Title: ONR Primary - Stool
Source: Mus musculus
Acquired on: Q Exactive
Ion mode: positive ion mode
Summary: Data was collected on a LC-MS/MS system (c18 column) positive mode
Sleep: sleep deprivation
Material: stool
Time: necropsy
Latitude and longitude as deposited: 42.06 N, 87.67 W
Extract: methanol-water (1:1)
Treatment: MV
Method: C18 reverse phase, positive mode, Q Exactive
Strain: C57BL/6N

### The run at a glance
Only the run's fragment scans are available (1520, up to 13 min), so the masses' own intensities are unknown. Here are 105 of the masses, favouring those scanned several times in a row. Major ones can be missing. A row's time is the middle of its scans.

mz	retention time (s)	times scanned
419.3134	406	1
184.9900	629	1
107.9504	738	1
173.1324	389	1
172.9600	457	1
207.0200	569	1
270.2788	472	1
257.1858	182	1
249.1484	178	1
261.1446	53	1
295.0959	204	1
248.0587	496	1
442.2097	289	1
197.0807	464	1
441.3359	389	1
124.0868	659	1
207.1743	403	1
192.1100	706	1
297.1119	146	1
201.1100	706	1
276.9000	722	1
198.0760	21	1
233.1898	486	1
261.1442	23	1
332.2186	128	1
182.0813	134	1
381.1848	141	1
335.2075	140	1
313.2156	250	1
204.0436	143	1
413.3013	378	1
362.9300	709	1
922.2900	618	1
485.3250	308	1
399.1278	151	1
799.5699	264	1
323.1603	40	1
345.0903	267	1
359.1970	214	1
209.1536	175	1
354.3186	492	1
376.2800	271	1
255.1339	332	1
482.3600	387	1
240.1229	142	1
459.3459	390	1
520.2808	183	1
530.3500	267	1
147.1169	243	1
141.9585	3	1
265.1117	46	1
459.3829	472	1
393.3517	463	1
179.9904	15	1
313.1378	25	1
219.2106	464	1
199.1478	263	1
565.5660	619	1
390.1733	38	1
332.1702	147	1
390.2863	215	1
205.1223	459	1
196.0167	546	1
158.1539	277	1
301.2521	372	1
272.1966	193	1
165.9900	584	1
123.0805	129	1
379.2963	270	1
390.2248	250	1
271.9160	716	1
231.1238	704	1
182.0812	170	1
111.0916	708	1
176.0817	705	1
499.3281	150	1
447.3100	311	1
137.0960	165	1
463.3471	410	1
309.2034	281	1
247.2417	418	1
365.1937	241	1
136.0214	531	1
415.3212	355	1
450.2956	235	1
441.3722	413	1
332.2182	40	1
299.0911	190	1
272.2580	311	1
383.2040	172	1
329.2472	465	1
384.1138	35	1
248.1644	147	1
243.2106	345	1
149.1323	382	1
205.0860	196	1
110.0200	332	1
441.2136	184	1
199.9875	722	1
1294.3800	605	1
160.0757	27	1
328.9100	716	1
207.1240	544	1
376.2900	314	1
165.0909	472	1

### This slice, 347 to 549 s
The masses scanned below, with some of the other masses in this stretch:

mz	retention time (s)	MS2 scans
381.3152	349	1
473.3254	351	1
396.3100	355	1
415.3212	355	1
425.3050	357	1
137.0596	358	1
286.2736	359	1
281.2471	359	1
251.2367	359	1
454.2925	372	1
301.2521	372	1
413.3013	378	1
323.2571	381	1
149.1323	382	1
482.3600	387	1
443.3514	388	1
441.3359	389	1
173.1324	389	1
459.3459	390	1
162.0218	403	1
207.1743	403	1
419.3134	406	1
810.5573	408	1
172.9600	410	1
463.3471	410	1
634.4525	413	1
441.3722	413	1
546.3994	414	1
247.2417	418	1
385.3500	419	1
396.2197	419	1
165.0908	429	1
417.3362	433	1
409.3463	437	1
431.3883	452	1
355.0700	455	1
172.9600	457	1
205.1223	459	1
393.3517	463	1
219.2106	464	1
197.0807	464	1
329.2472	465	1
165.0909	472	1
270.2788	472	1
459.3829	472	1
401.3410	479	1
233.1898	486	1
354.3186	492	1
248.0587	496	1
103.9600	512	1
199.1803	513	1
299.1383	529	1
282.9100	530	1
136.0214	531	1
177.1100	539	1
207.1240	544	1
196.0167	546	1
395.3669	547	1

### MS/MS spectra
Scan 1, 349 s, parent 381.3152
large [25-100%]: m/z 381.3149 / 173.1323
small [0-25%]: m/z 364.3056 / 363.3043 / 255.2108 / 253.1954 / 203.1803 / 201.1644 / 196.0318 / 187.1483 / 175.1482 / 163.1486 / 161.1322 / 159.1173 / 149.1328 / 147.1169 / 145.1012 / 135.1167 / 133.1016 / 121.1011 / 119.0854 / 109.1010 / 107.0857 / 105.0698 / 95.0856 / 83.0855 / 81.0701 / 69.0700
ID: Ion formula C27H41O+; adduct and structure open.
Peak assignments: 381.3149: precursor | 363.3043: C27H39+ | 255.2108: C19H27+ | 253.1954: C19H25+ | 203.1803: C15H23+ | 201.1644: C15H21+ | 187.1483: C14H19+ | 175.1482: C13H19+ | 173.1323: C13H17+ | 163.1486: C12H19+ | 161.1322: C12H17+ | 159.1173: C12H15+ | 149.1328: C11H17+ | 147.1169: C11H15+ | 145.1012: C11H13+ | 135.1167: C10H15+ | 133.1016: C10H13+ | 121.1011: C9H13+ | 119.0854: C9H11+ | 109.1010: C8H13+ | 107.0857: C8H11+ | 105.0698: C8H9+ | 95.0856: C7H11+ | 83.0855: C6H11+ | 81.0701: C6H9+ | 69.0700: C5H9+
Ranked candidates for C27H40O [M+H]+: C=C(C)C=CC=C(C)C1=CCC2C3CCC4CC(O)CCC4(C)C3CCC12C 0.12 | other 0.88

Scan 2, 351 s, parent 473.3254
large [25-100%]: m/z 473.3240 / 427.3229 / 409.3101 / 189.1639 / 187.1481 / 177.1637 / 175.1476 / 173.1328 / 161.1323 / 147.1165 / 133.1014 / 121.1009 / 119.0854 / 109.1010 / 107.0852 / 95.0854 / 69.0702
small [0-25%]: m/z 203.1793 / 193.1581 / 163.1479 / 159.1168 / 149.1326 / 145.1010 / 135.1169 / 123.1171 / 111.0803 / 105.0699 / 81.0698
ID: Likely formula C29H44O5 ([M+H]+, ion C29H45O5+). Likely class: Prenol lipids.
Peak assignments: 473.3240: precursor | 409.3101: C28H41O2+ | 203.1793: C15H23+ | 193.1581: C13H21O+ | 189.1639: C14H21+ | 187.1481: C14H19+ | 177.1637: C13H21+ | 175.1476: C13H19+ | 173.1328: C13H17+ | 163.1479: C12H19+ | 161.1323: C12H17+ | 159.1168: C12H15+ | 149.1326: C11H17+ | 147.1165: C11H15+ | 145.1010: C11H13+ | 135.1169: C10H15+ | 133.1014: C10H13+ | 123.1171: C9H15+ | 121.1009: C9H13+ | 119.0854: C9H11+ | 111.0803: C7H11O+ | 109.1010: C8H13+ | 107.0852: C8H11+ | 105.0699: C8H9+ | 95.0854: C7H11+ | 81.0698: C6H9+ | 69.0702: C5H9+

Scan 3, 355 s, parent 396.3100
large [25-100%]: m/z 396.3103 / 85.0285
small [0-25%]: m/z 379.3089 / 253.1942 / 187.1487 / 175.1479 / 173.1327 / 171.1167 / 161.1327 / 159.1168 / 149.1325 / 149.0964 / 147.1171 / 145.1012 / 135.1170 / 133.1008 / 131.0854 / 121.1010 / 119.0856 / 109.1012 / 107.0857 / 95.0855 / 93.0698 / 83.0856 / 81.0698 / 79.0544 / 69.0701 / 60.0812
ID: Ion formula probably C23H42NO4+.
Peak assignments: 396.3103: precursor | 175.1479: C13H19+ | 173.1327: C13H17+ | 161.1327: C12H17+ | 159.1168: C12H15+ | 149.1325: C11H17+ | 149.0964: C10H13O+ | 147.1171: C11H15+ | 145.1012: C11H13+ | 135.1170: C10H15+ | 133.1008: C10H13+ | 131.0854: C10H11+ | 121.1010: C9H13+ | 119.0856: C9H11+ | 109.1012: C8H13+ | 107.0857: C8H11+ | 95.0855: C7H11+ | 85.0285: C4H5O2+ | 83.0856: C6H11+ | 81.0698: C6H9+ | 69.0701: C5H9+ | 60.0812: C3H10N+

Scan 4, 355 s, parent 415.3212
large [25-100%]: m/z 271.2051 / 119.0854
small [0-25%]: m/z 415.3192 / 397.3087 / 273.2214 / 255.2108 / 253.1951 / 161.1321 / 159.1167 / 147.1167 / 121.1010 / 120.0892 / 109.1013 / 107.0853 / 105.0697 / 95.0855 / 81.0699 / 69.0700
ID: Ion formula C27H43O3+; adduct and structure open.
Peak assignments: 415.3192: precursor | 273.2214: C19H29O+ | 271.2051: C19H27O+ | 255.2108: C19H27+ | 253.1951: C19H25+ | 159.1167: C12H15+ | 147.1167: C11H15+ | 121.1010: C9H13+ | 119.0854: C9H11+ | 109.1013: C8H13+ | 107.0853: C8H11+ | 95.0855: C7H11+ | 69.0700: C5H9+

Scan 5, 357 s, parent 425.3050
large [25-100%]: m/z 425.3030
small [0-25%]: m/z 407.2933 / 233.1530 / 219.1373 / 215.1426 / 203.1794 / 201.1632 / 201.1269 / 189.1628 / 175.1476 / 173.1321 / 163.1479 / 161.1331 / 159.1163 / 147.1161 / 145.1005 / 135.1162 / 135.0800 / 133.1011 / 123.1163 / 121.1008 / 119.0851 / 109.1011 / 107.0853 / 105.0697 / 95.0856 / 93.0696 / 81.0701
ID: Ion formula C28H41O3+; adduct and structure open.
Peak assignments: 425.3030: precursor | 407.2933: C28H39O2+ | 233.1530: C15H21O2+ | 219.1373: C14H19O2+ | 215.1426: C15H19O+ | 203.1794: C15H23+ | 201.1632: C15H21+ | 201.1269: C14H17O+ | 189.1628: C14H21+ | 175.1476: C13H19+ | 173.1321: C13H17+ | 163.1479: C12H19+ | 161.1331: C12H17+ | 159.1163: C12H15+ | 147.1161: C11H15+ | 145.1005: C11H13+ | 135.1162: C10H15+ | 135.0800: C9H11O+ | 133.1011: C10H13+ | 123.1163: C9H15+ | 121.1008: C9H13+ | 119.0851: C9H11+ | 109.1011: C8H13+ | 107.0853: C8H11+ | 105.0697: C8H9+ | 95.0856: C7H11+ | 93.0696: C7H9+ | 81.0701: C6H9+

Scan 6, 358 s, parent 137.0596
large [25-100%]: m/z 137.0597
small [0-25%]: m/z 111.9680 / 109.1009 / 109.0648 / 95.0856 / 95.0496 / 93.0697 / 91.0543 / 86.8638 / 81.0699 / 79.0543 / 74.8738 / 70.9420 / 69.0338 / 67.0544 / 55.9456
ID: Ion formula C8H9O2+; adduct and structure open.
Peak assignments: 137.0597: precursor | 109.0648: C7H9O+ | 93.0697: C7H9+ | 91.0543: C7H7+ | 81.0699: C6H9+ | 79.0543: C6H7+ | 69.0338: C4H5O+ | 67.0544: C5H7+

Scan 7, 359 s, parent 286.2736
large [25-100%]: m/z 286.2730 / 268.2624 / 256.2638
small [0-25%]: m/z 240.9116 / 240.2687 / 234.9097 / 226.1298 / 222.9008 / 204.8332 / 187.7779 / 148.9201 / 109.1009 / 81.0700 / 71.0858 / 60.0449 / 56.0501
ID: Ion formula C17H36NO2+; adduct and structure open.
Peak assignments: 286.2730: precursor | 268.2624: C17H34NO+ | 256.2638: C16H34NO+ | 240.2687: C16H34N+ | 109.1009: C8H13+ | 81.0700: C6H9+ | 71.0858: C5H11+ | 60.0449: C2H6NO+ | 56.0501: C3H6N+
Ranked candidates for C17H35NO2 [M+H]+: 3-dehydro-15-methylhexadecasphinganine, CC(C)CCCCCCCCCCCC(=O)C(N)CO 0.14 | 2-amino-1-hydroxyheptadecan-3-one, CCCCCCCCCCCCCCC(=O)C(N)CO 0.04 | other 0.82

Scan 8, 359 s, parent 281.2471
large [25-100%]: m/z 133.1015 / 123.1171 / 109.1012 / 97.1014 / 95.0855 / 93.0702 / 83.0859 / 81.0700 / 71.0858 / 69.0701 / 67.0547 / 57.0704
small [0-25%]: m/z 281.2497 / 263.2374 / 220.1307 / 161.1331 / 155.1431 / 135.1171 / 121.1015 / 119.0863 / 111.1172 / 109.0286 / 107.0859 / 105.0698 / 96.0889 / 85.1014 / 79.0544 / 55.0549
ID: Ion formula C18H33O2+; adduct and structure open.
Peak assignments: 281.2497: precursor | 263.2374: C18H31O+ | 155.1431: C10H19O+ | 135.1171: C10H15+ | 133.1015: C10H13+ | 123.1171: C9H15+ | 121.1015: C9H13+ | 119.0863: C9H11+ | 111.1172: C8H15+ | 109.1012: C8H13+ | 107.0859: C8H11+ | 105.0698: C8H9+ | 97.1014: C7H13+ | 95.0855: C7H11+ | 93.0702: C7H9+ | 85.1014: C6H13+ | 83.0859: C6H11+ | 81.0700: C6H9+ | 79.0544: C6H7+ | 71.0858: C5H11+ | 69.0701: C5H9+ | 67.0547: C5H7+ | 57.0704: C4H9+ | 55.0549: C4H7+

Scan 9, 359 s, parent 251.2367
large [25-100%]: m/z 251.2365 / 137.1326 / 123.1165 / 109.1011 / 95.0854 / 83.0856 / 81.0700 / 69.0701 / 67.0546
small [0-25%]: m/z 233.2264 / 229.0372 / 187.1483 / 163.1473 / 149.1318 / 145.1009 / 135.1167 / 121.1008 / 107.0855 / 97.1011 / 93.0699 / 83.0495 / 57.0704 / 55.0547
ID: Ion formula C17H31O+; adduct and structure open.
Peak assignments: 251.2365: precursor | 233.2264: C17H29+ | 163.1473: C12H19+ | 149.1318: C11H17+ | 137.1326: C10H17+ | 135.1167: C10H15+ | 123.1165: C9H15+ | 121.1008: C9H13+ | 109.1011: C8H13+ | 107.0855: C8H11+ | 97.1011: C7H13+ | 95.0854: C7H11+ | 93.0699: C7H9+ | 83.0856: C6H11+ | 83.0495: C5H7O+ | 81.0700: C6H9+ | 69.0701: C5H9+ | 67.0546: C5H7+ | 57.0704: C4H9+ | 55.0547: C4H7+

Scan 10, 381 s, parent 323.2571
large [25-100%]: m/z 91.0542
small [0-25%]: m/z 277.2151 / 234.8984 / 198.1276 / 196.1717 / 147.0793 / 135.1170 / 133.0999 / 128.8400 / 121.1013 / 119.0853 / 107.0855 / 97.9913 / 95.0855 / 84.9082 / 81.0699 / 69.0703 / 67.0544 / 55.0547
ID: Ion formula C20H35O3+; adduct and structure open.
Peak assignments: 277.2151: C18H29O2+ | 135.1170: C10H15+ | 121.1013: C9H13+ | 119.0853: C9H11+ | 107.0855: C8H11+ | 95.0855: C7H11+ | 91.0542: C7H7+ | 81.0699: C6H9+ | 69.0703: C5H9+ | 67.0544: C5H7+ | 55.0547: C4H7+

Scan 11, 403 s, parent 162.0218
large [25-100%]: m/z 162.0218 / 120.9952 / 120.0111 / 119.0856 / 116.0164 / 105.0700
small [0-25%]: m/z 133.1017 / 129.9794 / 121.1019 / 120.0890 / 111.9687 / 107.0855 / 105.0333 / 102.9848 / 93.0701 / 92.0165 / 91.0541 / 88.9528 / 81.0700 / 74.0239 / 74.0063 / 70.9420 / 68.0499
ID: Ion formula C5H8NO3S+; adduct and structure open. Likely class: Carboxylic acids and derivatives.
Peak assignments: 162.0218: precursor | 120.9952: C3H5O3S+ | 120.0111: C3H6NO2S+ | 116.0164: C4H6NOS+ | 102.9848: C3H3O2S+ | 92.0165: C2H6NOS+ | 74.0239: C2H4NO2+ | 74.0063: C2H4NS+ | 68.0499: C4H6N+

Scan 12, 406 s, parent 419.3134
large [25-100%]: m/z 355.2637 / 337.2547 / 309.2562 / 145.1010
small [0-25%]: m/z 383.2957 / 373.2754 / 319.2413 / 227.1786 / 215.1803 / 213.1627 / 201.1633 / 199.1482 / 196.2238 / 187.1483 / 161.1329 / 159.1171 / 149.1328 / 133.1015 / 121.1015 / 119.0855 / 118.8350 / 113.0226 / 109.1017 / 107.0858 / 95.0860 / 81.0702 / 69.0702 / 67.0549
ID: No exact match. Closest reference: a known compound, CC(C)C(C)OC(=O)CCC(C)C1CCC2C3CCC4CC(O)CCC4(C)C3CC(=O)C12C ([M+H]+ 461.3625), shifted by -42.0470 (-C3H6). Likely C26H42O4, observed as [M+H]+. Treat the relationship as a lead only.
Peak assignments: 383.2957: C26H39O2+ | 355.2637: C24H35O2+ | 319.2413: C24H31+ | 309.2562: C23H33+ | 227.1786: C17H23+ | 215.1803: C16H23+ | 201.1633: C15H21+ | 199.1482: C15H19+ | 187.1483: C14H19+ | 161.1329: C12H17+ | 159.1171: C12H15+ | 149.1328: C11H17+ | 145.1010: C11H13+ | 133.1015: C10H13+ | 121.1015: C9H13+ | 119.0855: C9H11+ | 109.1017: C8H13+ | 107.0858: C8H11+ | 95.0860: C7H11+ | 81.0702: C6H9+ | 67.0549: C5H7+

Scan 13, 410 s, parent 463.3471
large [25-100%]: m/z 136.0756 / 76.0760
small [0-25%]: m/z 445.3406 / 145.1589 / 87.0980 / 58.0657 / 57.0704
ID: By mass alone: 145.1589 C9H21O+, 136.0756 C8H10NO+, 76.0760 C3H10NO+. Commonly read as 136.0756 (tyrosine immonium), though other structures fit.

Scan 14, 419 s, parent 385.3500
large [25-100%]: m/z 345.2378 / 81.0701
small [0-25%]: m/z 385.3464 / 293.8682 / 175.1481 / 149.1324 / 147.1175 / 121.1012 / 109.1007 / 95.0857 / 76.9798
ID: By mass alone: 149.1324 C11H17+, 147.1175 C11H15+, 121.1012 C9H13+, 109.1007 C8H13+, 95.0857 C7H11+, 81.0701 C6H9+.

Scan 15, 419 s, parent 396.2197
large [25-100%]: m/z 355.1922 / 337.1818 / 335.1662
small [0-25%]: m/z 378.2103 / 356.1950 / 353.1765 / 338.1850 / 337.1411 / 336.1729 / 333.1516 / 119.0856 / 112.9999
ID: Formula only (level 4): ion C21H34NO4S+; adduct uncertain.
Peak assignments: 355.1922: C19H31O4S+ | 353.1765: C19H29O4S+ | 337.1818: C19H29O3S+ | 335.1662: C19H27O3S+

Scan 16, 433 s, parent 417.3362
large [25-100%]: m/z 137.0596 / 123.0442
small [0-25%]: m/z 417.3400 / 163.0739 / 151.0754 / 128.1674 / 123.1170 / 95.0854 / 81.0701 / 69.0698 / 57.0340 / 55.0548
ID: Ion formula C27H45O3+; adduct and structure open.
Peak assignments: 417.3400: precursor | 151.0754: C9H11O2+ | 137.0596: C8H9O2+ | 123.0442: C7H7O2+ | 95.0854: C7H11+ | 81.0701: C6H9+ | 57.0340: C3H5O+

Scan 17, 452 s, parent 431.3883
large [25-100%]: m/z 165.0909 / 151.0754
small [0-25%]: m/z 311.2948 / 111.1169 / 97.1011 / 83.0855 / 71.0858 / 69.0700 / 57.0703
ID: Likely formula C29H50O2 ([M+H]+, ion C29H51O2+).
Peak assignments: 311.2948: C20H39O2+ | 165.0909: C10H13O2+ | 151.0754: C9H11O2+ | 111.1169: C8H15+ | 97.1011: C7H13+ | 83.0855: C6H11+ | 71.0858: C5H11+ | 69.0700: C5H9+ | 57.0703: C4H9+

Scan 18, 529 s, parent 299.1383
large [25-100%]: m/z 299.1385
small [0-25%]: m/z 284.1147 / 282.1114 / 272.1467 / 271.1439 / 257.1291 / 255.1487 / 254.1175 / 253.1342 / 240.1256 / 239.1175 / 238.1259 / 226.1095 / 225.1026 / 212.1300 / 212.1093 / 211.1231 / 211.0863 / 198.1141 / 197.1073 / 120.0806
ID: Ion formula probably C17H19N2O3+. This scan alone may not settle the call.
Peak assignments: 299.1385: precursor | 284.1147: C16H16N2O3+• | 282.1114: C17H16NO3+ | 271.1439: C16H19N2O2+ | 257.1291: C15H17N2O2+ | 255.1487: C16H19N2O+ | 254.1175: C16H16NO2+ | 253.1342: C16H17N2O+ | 240.1256: C15H16N2O+• | 239.1175: C15H15N2O+ | 226.1095: C14H14N2O+• | 225.1026: C14H13N2O+ | 212.1300: C14H16N2+• | 211.1231: C14H15N2+ | 197.1073: C13H13N2+
Ranked candidates for C17H18N2O3 [M+H]+: COC(=O)N1C(=O)C(=Cc2[nH]c(C)cc2C)C2=CCCC=C21 0.07 | CCCc1ccc2c(c1)[nH]c(=O)c1ccc(CCC(=O)O)n12 0.04 | methyl 1-(8-formylquinolin-7-yl)piperidine-2-carboxylate, COC(=O)C1CCCCN1c1ccc2cccnc2c1C=O 0.04 | other 0.85

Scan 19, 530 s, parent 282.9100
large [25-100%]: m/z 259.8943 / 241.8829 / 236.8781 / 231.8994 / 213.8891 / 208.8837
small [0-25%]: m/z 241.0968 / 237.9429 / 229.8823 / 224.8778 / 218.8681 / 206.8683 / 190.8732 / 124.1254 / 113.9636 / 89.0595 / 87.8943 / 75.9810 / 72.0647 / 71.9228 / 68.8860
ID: Reads as inorganic or metal-containing ion.

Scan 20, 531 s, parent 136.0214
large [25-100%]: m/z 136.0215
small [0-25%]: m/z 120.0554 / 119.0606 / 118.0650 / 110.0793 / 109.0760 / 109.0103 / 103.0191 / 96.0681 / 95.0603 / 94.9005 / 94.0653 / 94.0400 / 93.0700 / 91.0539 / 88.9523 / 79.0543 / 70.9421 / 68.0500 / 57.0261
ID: Ion formula probably C7H6NS+. This scan alone may not settle the call.

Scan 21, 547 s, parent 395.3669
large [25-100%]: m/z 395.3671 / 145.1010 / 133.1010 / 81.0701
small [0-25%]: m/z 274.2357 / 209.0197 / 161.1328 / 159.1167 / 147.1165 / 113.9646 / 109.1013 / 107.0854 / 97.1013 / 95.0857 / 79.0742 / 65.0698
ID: Ion formula C29H47+; adduct and structure open. Likely class: Steroids and steroid derivatives.
Peak assignments: 395.3671: precursor | 161.1328: C12H17+ | 159.1167: C12H15+ | 147.1165: C11H15+ | 145.1010: C11H13+ | 133.1010: C10H13+ | 109.1013: C8H13+ | 107.0854: C8H11+ | 97.1013: C7H13+ | 95.0857: C7H11+ | 81.0701: C6H9+
Ranked candidates: Ikshusterol, CCC(CCC(C)C1CCC2C3C(O)C=C4CC(O)CCC4(C)C3CCC12C)C(C)C as [M+H-2H2O]+ 0.20 | CCC(CCC(C)C1CCC2C3C=CC4=CC=CCC4(C)C3CCC12C)C(C)C as [M+H]+ 0.10 | CCC(CCC(C)C1CCC2C3CC=C4CC(O)CCC4(C)C3CC(O)C12C)C(C)C as [M+H-2H2O]+ 0.04 | Stigmast-4-ene-3,6-diol, CCC(CCC(C)C1CCC2C3CC(O)C4=CC(O)CCC4(C)C3CCC12C)C(C)C as [M+H-2H2O]+ 0.03 | other 0.63

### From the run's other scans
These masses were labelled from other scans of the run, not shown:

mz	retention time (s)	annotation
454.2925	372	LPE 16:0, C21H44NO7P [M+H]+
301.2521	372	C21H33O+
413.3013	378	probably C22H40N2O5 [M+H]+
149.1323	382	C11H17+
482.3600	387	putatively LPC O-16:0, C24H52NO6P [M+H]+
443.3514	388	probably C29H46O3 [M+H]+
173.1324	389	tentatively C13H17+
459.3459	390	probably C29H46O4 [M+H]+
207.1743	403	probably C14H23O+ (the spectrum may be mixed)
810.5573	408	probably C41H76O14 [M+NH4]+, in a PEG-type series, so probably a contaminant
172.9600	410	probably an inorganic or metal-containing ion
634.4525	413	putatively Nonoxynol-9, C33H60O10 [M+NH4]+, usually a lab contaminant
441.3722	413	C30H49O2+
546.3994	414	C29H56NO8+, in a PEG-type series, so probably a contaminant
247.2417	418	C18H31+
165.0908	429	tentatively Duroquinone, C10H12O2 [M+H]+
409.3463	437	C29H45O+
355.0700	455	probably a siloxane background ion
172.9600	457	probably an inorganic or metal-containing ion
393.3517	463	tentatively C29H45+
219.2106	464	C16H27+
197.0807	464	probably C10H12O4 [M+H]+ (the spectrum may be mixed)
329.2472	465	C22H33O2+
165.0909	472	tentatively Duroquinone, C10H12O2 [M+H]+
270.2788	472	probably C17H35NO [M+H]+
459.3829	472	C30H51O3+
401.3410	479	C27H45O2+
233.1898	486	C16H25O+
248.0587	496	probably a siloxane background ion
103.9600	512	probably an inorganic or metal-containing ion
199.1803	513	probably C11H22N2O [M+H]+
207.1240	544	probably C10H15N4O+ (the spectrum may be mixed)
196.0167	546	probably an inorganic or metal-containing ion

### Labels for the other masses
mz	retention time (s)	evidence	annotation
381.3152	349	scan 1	C27H41O+
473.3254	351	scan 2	probably C29H44O5 [M+H]+
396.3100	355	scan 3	tentatively C23H42NO4+
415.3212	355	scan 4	C27H43O3+
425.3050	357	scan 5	C28H41O3+
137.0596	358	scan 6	C8H9O2+
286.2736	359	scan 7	C17H36NO2+
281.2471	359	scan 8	C18H33O2+
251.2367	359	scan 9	C17H31O+
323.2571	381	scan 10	C20H35O3+
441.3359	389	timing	probably [M+H-H2O]+ of the molecule that gives 459.3459 (C29H46O4)
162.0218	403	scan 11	C5H8NO3S+
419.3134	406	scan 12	probably C26H42O4 [M+H]+
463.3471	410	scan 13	unknown
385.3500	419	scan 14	unknown
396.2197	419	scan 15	C21H34NO4S+
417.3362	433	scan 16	C27H45O3+
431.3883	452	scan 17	probably C29H50O2 [M+H]+
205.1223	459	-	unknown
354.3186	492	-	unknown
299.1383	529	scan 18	tentatively C17H19N2O3+
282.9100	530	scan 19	probably an inorganic or metal-containing ion
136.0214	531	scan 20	tentatively C7H6NS+
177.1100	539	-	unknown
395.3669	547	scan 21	C29H47+

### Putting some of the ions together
- At 390 s, 2 masses probably come from one molecule, C29H46O4: 459.3459 [M+H]+ and 441.3359 [M+H-H2O]+.